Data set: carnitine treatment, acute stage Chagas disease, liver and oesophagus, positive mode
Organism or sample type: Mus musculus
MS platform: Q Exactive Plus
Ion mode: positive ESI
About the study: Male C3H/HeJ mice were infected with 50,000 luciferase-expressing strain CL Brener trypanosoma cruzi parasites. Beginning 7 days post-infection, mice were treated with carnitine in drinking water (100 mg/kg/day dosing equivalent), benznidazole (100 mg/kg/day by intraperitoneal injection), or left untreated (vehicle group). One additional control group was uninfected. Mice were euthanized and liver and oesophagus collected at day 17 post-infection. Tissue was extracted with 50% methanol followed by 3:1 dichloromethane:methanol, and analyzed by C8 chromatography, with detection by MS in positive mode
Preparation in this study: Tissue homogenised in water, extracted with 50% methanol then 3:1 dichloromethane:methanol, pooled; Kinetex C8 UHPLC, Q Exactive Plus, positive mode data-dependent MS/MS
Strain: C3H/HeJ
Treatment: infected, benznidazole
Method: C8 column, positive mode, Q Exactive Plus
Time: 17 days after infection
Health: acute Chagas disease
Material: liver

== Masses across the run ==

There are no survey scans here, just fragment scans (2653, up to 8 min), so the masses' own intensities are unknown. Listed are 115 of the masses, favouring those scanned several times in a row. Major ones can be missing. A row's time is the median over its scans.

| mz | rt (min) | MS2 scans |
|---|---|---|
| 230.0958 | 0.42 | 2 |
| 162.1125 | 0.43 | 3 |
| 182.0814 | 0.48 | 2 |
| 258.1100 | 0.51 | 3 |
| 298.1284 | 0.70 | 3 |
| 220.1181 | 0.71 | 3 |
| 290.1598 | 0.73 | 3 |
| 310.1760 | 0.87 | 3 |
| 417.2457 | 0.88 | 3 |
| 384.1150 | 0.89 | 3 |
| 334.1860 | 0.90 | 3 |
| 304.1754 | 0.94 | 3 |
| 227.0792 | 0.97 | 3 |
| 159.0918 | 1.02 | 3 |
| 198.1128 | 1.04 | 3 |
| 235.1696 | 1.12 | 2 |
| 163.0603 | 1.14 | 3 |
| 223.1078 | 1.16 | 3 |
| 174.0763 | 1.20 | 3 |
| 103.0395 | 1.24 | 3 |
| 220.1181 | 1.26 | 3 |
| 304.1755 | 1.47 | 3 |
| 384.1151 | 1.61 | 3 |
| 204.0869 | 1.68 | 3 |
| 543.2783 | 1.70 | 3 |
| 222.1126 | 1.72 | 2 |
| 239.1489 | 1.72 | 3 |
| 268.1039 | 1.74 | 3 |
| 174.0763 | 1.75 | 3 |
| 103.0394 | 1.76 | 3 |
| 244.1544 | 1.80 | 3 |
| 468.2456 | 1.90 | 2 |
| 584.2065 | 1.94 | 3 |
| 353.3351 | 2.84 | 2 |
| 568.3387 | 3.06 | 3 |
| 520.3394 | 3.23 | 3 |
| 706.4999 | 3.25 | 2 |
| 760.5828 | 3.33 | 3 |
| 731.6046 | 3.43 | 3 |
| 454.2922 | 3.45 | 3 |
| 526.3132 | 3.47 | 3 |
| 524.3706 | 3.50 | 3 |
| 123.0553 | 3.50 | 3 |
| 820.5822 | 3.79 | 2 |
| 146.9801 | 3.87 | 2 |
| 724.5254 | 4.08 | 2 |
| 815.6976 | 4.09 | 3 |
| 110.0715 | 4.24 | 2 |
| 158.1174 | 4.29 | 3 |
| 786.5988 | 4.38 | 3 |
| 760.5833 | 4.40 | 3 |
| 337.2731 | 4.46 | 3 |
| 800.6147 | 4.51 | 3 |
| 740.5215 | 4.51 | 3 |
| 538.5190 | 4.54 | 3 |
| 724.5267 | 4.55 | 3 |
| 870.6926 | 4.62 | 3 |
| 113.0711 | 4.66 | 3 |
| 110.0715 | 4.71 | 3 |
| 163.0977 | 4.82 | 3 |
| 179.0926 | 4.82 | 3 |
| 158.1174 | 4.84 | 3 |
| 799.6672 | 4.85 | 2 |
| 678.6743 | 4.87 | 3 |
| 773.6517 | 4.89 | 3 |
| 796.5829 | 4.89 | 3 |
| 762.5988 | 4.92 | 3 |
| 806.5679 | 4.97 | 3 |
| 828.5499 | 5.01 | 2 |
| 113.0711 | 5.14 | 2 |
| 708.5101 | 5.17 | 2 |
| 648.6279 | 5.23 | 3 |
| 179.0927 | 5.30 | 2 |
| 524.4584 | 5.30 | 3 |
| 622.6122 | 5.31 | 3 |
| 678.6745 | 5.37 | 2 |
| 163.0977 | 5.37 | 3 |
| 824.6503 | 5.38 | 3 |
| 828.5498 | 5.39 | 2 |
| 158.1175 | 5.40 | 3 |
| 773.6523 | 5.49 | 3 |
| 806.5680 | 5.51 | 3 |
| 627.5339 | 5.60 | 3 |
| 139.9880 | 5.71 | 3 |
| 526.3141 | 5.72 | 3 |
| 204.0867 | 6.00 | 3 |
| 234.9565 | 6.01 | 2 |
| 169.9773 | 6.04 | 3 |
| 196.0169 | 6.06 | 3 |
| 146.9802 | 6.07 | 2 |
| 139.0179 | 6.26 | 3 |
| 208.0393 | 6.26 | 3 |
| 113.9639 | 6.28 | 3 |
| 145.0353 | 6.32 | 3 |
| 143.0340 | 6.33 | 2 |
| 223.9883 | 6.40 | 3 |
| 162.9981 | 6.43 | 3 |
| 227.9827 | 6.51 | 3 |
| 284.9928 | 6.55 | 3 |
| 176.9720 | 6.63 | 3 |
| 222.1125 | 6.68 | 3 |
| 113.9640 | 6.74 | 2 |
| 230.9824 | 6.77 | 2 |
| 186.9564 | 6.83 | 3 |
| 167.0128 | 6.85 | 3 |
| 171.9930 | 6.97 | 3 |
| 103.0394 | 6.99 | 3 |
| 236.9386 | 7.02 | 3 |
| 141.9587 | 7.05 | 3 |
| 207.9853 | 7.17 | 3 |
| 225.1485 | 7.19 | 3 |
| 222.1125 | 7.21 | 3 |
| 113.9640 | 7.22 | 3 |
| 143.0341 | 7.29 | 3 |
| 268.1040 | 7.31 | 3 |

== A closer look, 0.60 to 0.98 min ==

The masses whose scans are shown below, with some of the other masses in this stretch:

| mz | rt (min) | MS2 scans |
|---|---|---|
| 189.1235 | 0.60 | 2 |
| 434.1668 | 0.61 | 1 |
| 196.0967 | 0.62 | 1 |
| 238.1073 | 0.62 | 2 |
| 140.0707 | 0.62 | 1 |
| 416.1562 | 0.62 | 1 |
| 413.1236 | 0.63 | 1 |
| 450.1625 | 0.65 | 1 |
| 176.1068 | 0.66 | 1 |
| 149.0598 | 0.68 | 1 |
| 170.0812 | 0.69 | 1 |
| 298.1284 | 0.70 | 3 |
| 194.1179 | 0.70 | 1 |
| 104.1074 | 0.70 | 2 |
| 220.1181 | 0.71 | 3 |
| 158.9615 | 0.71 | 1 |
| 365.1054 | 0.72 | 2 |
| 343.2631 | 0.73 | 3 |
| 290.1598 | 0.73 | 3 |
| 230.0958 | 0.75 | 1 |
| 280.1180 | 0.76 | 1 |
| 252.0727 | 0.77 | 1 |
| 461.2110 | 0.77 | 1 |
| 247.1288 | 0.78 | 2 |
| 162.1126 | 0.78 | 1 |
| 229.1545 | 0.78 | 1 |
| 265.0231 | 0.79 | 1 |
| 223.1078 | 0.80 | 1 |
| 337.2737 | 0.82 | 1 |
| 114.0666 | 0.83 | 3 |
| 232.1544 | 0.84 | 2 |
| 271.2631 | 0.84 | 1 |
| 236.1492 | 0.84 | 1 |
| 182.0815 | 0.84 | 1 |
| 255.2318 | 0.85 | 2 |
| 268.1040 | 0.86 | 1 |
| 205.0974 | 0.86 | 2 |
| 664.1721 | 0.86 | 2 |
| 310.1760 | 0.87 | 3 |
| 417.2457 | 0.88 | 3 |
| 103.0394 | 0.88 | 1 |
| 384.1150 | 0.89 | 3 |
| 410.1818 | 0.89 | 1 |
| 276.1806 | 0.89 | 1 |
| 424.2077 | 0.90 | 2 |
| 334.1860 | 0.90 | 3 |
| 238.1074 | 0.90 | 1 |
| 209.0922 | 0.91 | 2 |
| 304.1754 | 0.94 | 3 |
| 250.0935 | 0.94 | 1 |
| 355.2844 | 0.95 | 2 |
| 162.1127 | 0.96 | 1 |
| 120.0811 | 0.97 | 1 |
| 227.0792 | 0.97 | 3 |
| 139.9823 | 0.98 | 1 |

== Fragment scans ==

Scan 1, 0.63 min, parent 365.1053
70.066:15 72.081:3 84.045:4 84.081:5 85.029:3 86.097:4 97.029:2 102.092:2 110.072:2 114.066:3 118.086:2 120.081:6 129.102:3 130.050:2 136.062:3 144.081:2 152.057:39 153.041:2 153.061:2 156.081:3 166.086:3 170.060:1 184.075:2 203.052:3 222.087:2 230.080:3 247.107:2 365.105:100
Small ions: 156.081 C11H10N+, 130.050 C5H8NO3+, 120.081 C8H10N+, 86.097 C5H12N+, 85.029 C4H5O2+, 84.081 C5H10N+, 84.045 C4H6NO+, 72.081 C4H10N+, 70.066 C4H8N+. No formula scored well. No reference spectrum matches.

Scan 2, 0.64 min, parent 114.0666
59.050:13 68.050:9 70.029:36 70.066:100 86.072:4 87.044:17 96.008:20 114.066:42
Tentative composition C4H8N3O+.

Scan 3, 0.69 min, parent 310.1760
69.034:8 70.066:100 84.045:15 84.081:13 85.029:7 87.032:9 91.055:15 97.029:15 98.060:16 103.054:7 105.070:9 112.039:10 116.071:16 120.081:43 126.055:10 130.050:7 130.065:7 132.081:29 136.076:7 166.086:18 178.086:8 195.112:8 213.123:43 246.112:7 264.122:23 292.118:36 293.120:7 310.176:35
Tentatively Pro-Pro-Pro, O=C(O)C1CCCN1C(=O)C1CCCN1C(=O)C1CCCN1 or a related isomer (C15H23N3O4, [M+H]+). Estimated probability 0.68.
Peak formulas, by exact mass: m/z 69.034 C4H5O+; m/z 70.066 C4H8N+; m/z 84.045 C4H6NO+; m/z 84.081 C5H10N+; m/z 85.029 C4H5O2+; m/z 91.055 C7H7+; m/z 97.029 C5H5O2+; m/z 98.060 C5H8NO+; m/z 103.054 C8H7+; m/z 105.070 C8H9+; m/z 112.039 C5H6NO2+; m/z 116.071 C5H10NO2+; m/z 120.081 C8H10N+; m/z 126.055 C6H8NO2+; m/z 130.050 C5H8NO3+; m/z 130.065 C9H8N+; m/z 132.081 C9H10N+; m/z 136.076 C8H10NO+; m/z 166.086 C9H12NO2+; m/z 178.086 C10H12NO2+; m/z 195.112 C10H15N2O2+; m/z 213.123 C10H17N2O3+ loss of C5H7NO; m/z 246.112 C14H16NO3+; m/z 264.122 C14H18NO4+ loss of CH6N2; m/z 310.176 precursor

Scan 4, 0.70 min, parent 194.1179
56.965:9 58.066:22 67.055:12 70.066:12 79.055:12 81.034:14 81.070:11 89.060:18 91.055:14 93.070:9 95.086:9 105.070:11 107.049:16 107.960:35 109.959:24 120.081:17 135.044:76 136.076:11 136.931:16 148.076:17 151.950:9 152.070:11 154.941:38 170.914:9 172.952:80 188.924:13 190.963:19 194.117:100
Likely formula C11H15NO2 ([M+H]+, ion C11H16NO2+). Estimated probability 0.80.
Peak formulas, by exact mass: m/z 58.066 C3H8N+; m/z 67.055 C5H7+; m/z 70.066 C4H8N+; m/z 79.055 C6H7+; m/z 81.034 C5H5O+; m/z 81.070 C6H9+; m/z 91.055 C7H7+; m/z 93.070 C7H9+; m/z 95.086 C7H11+ loss of C4H5NO2; m/z 105.070 C8H9+ loss of C3H7NO2; m/z 107.049 C7H7O+ loss of C4H9NO; m/z 120.081 C8H10N+ loss of C3H6O2; m/z 135.044 C8H7O2+ loss of C3H9N; m/z 136.076 C8H10NO+ loss of C3H6O; m/z 148.076 C9H10NO+ loss of C2H6O; m/z 152.070 C8H10NO2+ loss of C3H6; m/z 194.117 precursor

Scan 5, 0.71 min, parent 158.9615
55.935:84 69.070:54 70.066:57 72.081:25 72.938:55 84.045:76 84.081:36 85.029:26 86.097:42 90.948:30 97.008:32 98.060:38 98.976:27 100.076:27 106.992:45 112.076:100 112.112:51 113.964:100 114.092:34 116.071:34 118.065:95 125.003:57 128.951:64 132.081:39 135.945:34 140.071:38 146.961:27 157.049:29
Likely salt cluster ion. Estimated probability 0.97.

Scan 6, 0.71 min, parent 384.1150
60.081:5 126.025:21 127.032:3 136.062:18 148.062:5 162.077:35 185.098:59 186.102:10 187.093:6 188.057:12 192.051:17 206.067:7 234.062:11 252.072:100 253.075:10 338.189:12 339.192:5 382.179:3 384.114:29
Likely S-N6-succinyladenosine, O=C(O)CC(Nc1ncnc2c1ncn2C1OC(CO)C(O)C1O)C(=O)O (C14H17N5O8, [M+H]+). Estimated probability 0.75.
Chance of each structure for C14H17N5O8 [M+H]+: S-N6-succinyladenosine, O=C(O)CC(Nc1ncnc2c1ncn2C1OC(CO)C(O)C1O)C(=O)O, p=0.75; something else, p=0.25
Peak formulas, by exact mass: m/z 60.081 C3H10N+; m/z 136.062 C5H6N5+ protonated adenine; m/z 384.114 precursor

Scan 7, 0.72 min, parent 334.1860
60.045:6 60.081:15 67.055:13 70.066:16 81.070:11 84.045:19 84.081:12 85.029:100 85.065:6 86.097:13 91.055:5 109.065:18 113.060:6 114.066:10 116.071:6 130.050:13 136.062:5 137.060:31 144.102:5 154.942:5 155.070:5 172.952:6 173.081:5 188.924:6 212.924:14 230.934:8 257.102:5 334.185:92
Probably CAR 8:1;O3, C15H27NO7, as [M+H]+. Estimated probability 0.81.
Peak formulas, by exact mass: m/z 60.045 C2H6NO+; m/z 60.081 C3H10N+; m/z 67.055 C5H7+; m/z 70.066 C4H8N+; m/z 81.070 C6H9+; m/z 84.045 C4H6NO+; m/z 84.081 C5H10N+; m/z 85.029 C4H5O2+; m/z 85.065 C5H9O+; m/z 86.097 C5H12N+; m/z 91.055 C7H7+; m/z 109.065 C7H9O+; m/z 113.060 C6H9O2+; m/z 116.071 C5H10NO2+; m/z 130.050 C5H8NO3+; m/z 137.060 C8H9O2+; m/z 144.102 C7H14NO2+; m/z 155.070 C8H11O3+; m/z 173.081 C8H13O4+; m/z 257.102 C12H17O6+; m/z 334.185 precursor

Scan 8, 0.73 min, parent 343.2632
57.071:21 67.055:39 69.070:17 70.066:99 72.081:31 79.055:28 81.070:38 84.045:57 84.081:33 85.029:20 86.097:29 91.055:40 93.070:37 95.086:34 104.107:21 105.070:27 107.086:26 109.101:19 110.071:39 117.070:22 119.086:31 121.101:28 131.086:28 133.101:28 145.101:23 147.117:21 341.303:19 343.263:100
Small ions: 147.117 C11H15+, 145.101 C11H13+, 133.101 C10H13+, 131.086 C10H11+, 121.101 C9H13+, 119.086 C9H11+, 117.070 C9H9+, 110.071 C5H8N3+, 109.101 C8H13+, 107.086 C8H11+, 105.070 C8H9+, 104.107 C5H14NO+, 95.086 C7H11+, 93.070 C7H9+, 91.055 C7H7+, 86.097 C5H12N+, 85.029 C4H5O2+, 84.081 C5H10N+, 84.045 C4H6NO+, 81.070 C6H9+, 79.055 C6H7+, 72.081 C4H10N+, 70.066 C4H8N+, 69.070 C5H9+, 67.055 C5H7+, 57.071 C4H9+. No formula scored well. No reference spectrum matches.

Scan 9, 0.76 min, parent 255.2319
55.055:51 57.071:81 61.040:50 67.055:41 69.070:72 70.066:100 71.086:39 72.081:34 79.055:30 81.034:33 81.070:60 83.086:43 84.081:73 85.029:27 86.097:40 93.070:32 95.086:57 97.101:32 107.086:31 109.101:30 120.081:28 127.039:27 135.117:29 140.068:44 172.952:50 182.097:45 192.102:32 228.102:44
Small ions: 109.101 C8H13+, 97.101 C7H13+, 95.086 C7H11+, 85.029 C4H5O2+, 83.086 C6H11+, 81.070 C6H9+, 71.086 C5H11+, 69.070 C5H9+, 67.055 C5H7+, 57.071 C4H9+, 55.055 C4H7+. No formula scored well. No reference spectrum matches.

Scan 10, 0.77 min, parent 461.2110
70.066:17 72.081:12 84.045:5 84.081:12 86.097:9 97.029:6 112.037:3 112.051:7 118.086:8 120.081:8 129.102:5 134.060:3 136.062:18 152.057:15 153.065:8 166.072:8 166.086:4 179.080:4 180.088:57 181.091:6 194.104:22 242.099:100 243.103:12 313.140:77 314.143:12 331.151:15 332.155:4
Ranked ion formulas (unconfirmed): C19H30N6NaO6+, score 0.53. If right, neutral C19H30N6O6, [M+Na]+. If C19H30N6NaO6+: assigned ions: 242.099 C9H17NNaO5+, 179.080 C7H12N2NaO2+, 166.086 C9H12NO2+, 136.062 C5H6N5+, 129.102 C6H13N2O+, 120.081 C8H10N+, 118.086 C5H12NO2+, 112.051 C4H6N3O+, 97.029 C5H5O2+, 86.097 C5H12N+, 84.081 C5H10N+, 84.045 C4H6NO+, 72.081 C4H10N+, 70.066 C4H8N+. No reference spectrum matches.

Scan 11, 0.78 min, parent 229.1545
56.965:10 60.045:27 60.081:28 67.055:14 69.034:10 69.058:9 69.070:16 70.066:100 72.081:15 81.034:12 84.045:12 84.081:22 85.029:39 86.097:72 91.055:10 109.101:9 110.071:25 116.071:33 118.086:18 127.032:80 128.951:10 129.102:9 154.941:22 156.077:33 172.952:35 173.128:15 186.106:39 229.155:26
Likely formula C11H20N2O3 ([M+H]+, ion C11H21N2O3+). Estimated probability 0.74.
Peak formulas, by exact mass: m/z 60.045 C2H6NO+; m/z 60.081 C3H10N+; m/z 67.055 C5H7+; m/z 69.034 C4H5O+; m/z 69.070 C5H9+; m/z 70.066 C4H8N+; m/z 72.081 C4H10N+; m/z 81.034 C5H5O+; m/z 84.045 C4H6NO+; m/z 84.081 C5H10N+; m/z 85.029 C4H5O2+; m/z 86.097 C5H12N+; m/z 91.055 C7H7+; m/z 109.101 C8H13+; m/z 116.071 C5H10NO2+; m/z 118.086 C5H12NO2+; m/z 129.102 C6H13N2O+; m/z 173.128 C8H17N2O2+ loss of C3H4O; m/z 229.155 precursor

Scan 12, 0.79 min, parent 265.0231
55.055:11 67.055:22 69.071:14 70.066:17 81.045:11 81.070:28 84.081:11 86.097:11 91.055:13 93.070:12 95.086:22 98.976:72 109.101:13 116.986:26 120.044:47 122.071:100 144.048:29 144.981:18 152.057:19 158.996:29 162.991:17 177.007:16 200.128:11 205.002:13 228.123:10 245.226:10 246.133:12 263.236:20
Mass differences fit C2H4O2 to 205.002. Small ions: 84.081 C5H10N+, 81.045 C4H5N2+, 70.066 C4H8N+, 55.055 C4H7+. No formula scored well. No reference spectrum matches.

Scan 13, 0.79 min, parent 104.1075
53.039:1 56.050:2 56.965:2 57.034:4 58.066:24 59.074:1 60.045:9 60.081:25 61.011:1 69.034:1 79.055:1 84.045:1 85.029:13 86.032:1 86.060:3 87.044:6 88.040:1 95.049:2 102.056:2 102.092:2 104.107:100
Tentative composition C5H14NO+. Estimated probability 0.83.
Peak formulas, by exact mass: m/z 53.039 C4H5+; m/z 56.050 C3H6N+; m/z 57.034 C3H5O+; m/z 58.066 C3H8N+ loss of C2H6O; m/z 60.045 C2H6NO+ loss of C3H8; m/z 60.081 C3H10N+ loss of C2H4O; m/z 104.107 precursor

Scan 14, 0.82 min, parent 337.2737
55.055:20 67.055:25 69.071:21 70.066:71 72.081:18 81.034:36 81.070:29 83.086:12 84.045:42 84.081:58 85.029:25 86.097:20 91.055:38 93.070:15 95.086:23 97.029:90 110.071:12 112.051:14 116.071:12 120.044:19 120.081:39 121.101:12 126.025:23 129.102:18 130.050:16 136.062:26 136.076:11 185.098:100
Small ions: 130.050 C5H8NO3+, 121.101 C9H13+, 120.081 C8H10N+, 116.071 C5H10NO2+, 112.051 C4H6N3O+, 110.071 C5H8N3+, 97.029 C5H5O2+, 95.086 C7H11+, 93.070 C7H9+, 91.055 C7H7+, 86.097 C5H12N+, 85.029 C4H5O2+, 84.081 C5H10N+, 84.045 C4H6NO+, 83.086 C6H11+, 81.070 C6H9+, 81.034 C5H5O+, 72.081 C4H10N+, 70.066 C4H8N+, 69.071 C5H9+, 67.055 C5H7+, 55.055 C4H7+. No formula scored well. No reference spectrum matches.

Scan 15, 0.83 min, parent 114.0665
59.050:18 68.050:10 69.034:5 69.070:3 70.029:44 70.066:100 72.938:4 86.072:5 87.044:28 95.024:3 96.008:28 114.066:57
Tentative composition C4H8N3O+.

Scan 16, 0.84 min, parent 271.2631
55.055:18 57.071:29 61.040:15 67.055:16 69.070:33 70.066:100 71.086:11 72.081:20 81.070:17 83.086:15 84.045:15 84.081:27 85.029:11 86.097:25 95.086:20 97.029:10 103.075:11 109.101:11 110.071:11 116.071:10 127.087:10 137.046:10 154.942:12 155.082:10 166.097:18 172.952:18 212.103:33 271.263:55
Small ions: 83.086 C6H11+, 71.086 C5H11+, 70.066 C4H8N+, 69.070 C5H9+, 67.055 C5H7+, 57.071 C4H9+, 55.055 C4H7+. No formula scored well. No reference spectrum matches.

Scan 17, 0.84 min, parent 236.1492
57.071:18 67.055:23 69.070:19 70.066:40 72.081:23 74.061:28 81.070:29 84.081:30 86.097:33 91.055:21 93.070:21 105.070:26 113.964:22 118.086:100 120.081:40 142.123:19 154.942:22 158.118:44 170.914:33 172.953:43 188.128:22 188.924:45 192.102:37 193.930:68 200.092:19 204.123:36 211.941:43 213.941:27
Tentative composition C10H22NO5+. Estimated probability 0.53.
Peak formulas, by exact mass: m/z 57.071 C4H9+; m/z 67.055 C5H7+; m/z 69.070 C5H9+; m/z 70.066 C4H8N+; m/z 72.081 C4H10N+; m/z 74.061 C3H8NO+; m/z 81.070 C6H9+; m/z 84.081 C5H10N+; m/z 86.097 C5H12N+; m/z 91.055 C7H7+; m/z 93.070 C7H9+; m/z 105.070 C8H9+; m/z 118.086 C5H12NO2+; m/z 120.081 C8H10N+; m/z 142.123 C8H16NO+ loss of C2H6O4; m/z 158.118 C8H16NO2+ loss of C2H6O3; m/z 188.128 C9H18NO3+ loss of CH4O2; m/z 204.123 C9H18NO4+ loss of CH4O

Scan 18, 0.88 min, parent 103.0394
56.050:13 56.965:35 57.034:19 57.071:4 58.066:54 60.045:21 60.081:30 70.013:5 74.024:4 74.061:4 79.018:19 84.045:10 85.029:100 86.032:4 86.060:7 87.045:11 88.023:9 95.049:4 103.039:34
Likely formula C4H6O3 ([M+H]+, ion C4H7O3+).

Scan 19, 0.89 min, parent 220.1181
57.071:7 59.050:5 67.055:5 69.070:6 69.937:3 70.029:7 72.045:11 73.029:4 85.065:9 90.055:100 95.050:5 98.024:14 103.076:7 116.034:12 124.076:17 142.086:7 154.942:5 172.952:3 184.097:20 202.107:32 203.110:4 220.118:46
[M+H]+, C9H17NO5, CC(C)(CO)C(O)C(=O)NCCC(=O)O, pantothenic acid [level 2].
Peak formulas, by exact mass: m/z 57.071 C4H9+; m/z 59.050 C3H7O+; m/z 67.055 C5H7+; m/z 69.070 C5H9+; m/z 70.029 C3H4NO+; m/z 72.045 C3H6NO+; m/z 73.029 C3H5O2+; m/z 85.065 C5H9O+; m/z 90.055 C3H8NO2+; m/z 95.050 C6H7O+; m/z 98.024 C4H4NO2+; m/z 103.076 C5H11O2+ (*C(O)C(C)(C)CO); m/z 116.034 C4H6NO3+ (*C(=O)NCCC(=O)O); m/z 124.076 C7H10NO+; m/z 142.086 C7H12NO2+ loss of C2H6O3; m/z 184.097 C9H14NO3+ loss of 2 H2O; m/z 202.107 C9H16NO4+ loss of H2O; m/z 220.118 precursor

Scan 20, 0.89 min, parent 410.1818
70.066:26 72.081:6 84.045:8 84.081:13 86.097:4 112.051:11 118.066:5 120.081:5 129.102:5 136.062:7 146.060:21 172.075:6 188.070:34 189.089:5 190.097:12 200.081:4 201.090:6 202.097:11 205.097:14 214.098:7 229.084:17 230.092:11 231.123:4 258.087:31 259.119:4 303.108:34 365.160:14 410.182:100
Mass differences fit CH3NO to 365.160. Small ions: 120.081 C8H10N+, 118.066 C8H8N+, 112.051 C4H6N3O+, 86.097 C5H12N+, 84.081 C5H10N+, 84.045 C4H6NO+, 72.081 C4H10N+, 70.066 C4H8N+. Ranked ion formulas (unconfirmed): C21H24N5O4+, score 0.45. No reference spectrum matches.

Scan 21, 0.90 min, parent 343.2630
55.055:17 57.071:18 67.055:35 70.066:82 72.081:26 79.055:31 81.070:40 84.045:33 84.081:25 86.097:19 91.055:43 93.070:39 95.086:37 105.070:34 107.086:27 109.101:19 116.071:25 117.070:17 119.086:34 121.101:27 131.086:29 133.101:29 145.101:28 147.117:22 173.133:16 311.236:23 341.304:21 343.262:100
Small ions: 173.133 C13H17+, 147.117 C11H15+, 145.101 C11H13+, 133.101 C10H13+, 131.086 C10H11+, 121.101 C9H13+, 119.086 C9H11+, 117.070 C9H9+, 116.071 C5H10NO2+, 109.101 C8H13+, 107.086 C8H11+, 105.070 C8H9+, 95.086 C7H11+, 93.070 C7H9+, 91.055 C7H7+, 86.097 C5H12N+, 84.081 C5H10N+, 84.045 C4H6NO+, 81.070 C6H9+, 79.055 C6H7+, 72.081 C4H10N+, 70.066 C4H8N+, 67.055 C5H7+, 57.071 C4H9+, 55.055 C4H7+. No formula scored well. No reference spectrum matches.

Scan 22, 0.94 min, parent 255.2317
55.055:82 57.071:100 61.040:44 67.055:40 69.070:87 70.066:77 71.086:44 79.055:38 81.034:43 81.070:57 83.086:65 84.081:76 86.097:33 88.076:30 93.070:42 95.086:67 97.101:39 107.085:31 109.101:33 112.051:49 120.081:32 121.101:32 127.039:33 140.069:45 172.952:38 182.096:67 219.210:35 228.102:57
Small ions: 109.101 C8H13+, 97.101 C7H13+, 95.086 C7H11+, 83.086 C6H11+, 81.070 C6H9+, 71.086 C5H11+, 69.070 C5H9+, 67.055 C5H7+, 57.071 C4H9+, 55.055 C4H7+. No formula scored well. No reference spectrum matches.

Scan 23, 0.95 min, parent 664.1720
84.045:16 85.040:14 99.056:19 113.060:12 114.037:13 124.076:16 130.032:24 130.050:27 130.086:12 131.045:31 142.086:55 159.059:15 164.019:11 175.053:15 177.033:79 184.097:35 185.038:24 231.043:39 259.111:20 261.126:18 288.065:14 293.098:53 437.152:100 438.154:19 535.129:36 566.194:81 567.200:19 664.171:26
Mass differences fit C5H7NO3 to 535.129. Small ions: 130.050 C5H8NO3+, 113.060 C6H9O2+, 99.056 C4H7N2O+, 85.040 C3H5N2O+, 84.045 C4H6NO+. No formula scored well. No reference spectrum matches.

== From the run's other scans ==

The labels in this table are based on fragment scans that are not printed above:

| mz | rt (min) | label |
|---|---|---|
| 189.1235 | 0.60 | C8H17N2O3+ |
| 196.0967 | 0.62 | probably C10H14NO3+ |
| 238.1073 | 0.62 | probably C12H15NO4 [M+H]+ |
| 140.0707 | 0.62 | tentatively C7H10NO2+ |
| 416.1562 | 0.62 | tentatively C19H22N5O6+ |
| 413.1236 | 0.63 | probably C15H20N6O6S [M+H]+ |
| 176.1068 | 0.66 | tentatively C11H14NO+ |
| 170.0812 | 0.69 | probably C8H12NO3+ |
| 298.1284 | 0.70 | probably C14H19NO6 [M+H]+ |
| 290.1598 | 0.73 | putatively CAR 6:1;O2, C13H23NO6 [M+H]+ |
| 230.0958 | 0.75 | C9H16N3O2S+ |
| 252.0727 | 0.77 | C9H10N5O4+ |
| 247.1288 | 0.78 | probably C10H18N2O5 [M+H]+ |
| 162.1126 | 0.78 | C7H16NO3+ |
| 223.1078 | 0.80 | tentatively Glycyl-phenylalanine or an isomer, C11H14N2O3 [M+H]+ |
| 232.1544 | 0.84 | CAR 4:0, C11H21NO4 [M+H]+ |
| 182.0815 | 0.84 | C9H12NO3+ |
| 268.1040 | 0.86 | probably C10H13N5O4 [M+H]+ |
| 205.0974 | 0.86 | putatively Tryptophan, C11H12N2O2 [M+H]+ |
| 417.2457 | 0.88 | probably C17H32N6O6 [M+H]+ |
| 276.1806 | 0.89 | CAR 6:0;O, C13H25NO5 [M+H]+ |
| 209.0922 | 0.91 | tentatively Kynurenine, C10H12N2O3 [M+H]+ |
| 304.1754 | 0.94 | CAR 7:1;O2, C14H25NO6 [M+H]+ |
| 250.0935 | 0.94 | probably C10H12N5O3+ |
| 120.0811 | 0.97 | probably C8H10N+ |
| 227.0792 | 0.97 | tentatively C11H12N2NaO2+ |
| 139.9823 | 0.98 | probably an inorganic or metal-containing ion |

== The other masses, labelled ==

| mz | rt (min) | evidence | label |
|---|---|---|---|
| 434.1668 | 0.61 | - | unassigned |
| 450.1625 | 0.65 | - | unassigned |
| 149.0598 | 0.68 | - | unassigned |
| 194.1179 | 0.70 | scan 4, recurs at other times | probably C11H15NO2 [M+H]+ (perhaps background, or a peak's tail) |
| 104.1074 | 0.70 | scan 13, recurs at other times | tentatively C5H14NO+ (perhaps background, or a peak's tail) |
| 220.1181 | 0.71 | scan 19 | putatively pantothenic acid, C9H17NO5 [M+H]+ |
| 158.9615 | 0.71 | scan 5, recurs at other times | probably a salt cluster ion (perhaps background, or a peak's tail) |
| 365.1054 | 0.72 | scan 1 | unassigned |
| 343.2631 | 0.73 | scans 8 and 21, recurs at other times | unassigned (perhaps background, or a peak's tail) |
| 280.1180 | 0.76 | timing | probably [M+H-H2O]+ of the molecule that gives 298.1284 (C14H19NO6) |
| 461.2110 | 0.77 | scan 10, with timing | probably [2M+Na]+ of the molecule that gives 220.1181 (putatively pantothenic acid) |
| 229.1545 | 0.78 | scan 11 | probably C11H20N2O3 [M+H]+ |
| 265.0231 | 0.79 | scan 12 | unassigned |
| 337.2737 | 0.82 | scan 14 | unassigned |
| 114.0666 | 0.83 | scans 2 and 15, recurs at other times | tentatively C4H8N3O+ (perhaps background, or a peak's tail) |
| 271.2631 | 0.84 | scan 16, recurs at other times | unassigned (perhaps background, or a peak's tail) |
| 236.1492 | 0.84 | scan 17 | tentatively C10H22NO5+ |
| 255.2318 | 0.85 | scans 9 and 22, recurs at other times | unassigned (perhaps background, or a peak's tail) |
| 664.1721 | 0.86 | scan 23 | unassigned |
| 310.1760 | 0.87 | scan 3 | tentatively Pro-Pro-Pro or an isomer, C15H23N3O4 [M+H]+ |
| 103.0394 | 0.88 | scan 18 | probably C4H6O3 [M+H]+ |
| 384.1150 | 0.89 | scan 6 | likely S-N6-succinyladenosine, C14H17N5O8 [M+H]+ |
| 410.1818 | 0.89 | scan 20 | unassigned |
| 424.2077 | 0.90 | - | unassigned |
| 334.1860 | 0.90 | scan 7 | likely CAR 8:1;O3, C15H27NO7 [M+H]+ |
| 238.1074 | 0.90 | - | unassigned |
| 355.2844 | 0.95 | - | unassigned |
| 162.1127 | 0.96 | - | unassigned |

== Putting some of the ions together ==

- At 0.70 min, 2 masses probably come from one molecule, C14H19NO6: 298.1284 [M+H]+ and 280.1180 [M+H-H2O]+.
- At 0.71 min, 2 masses probably come from one molecule, putatively pantothenic acid (C9H17NO5): 220.1181 [M+H]+ and 461.2110 [2M+Na]+.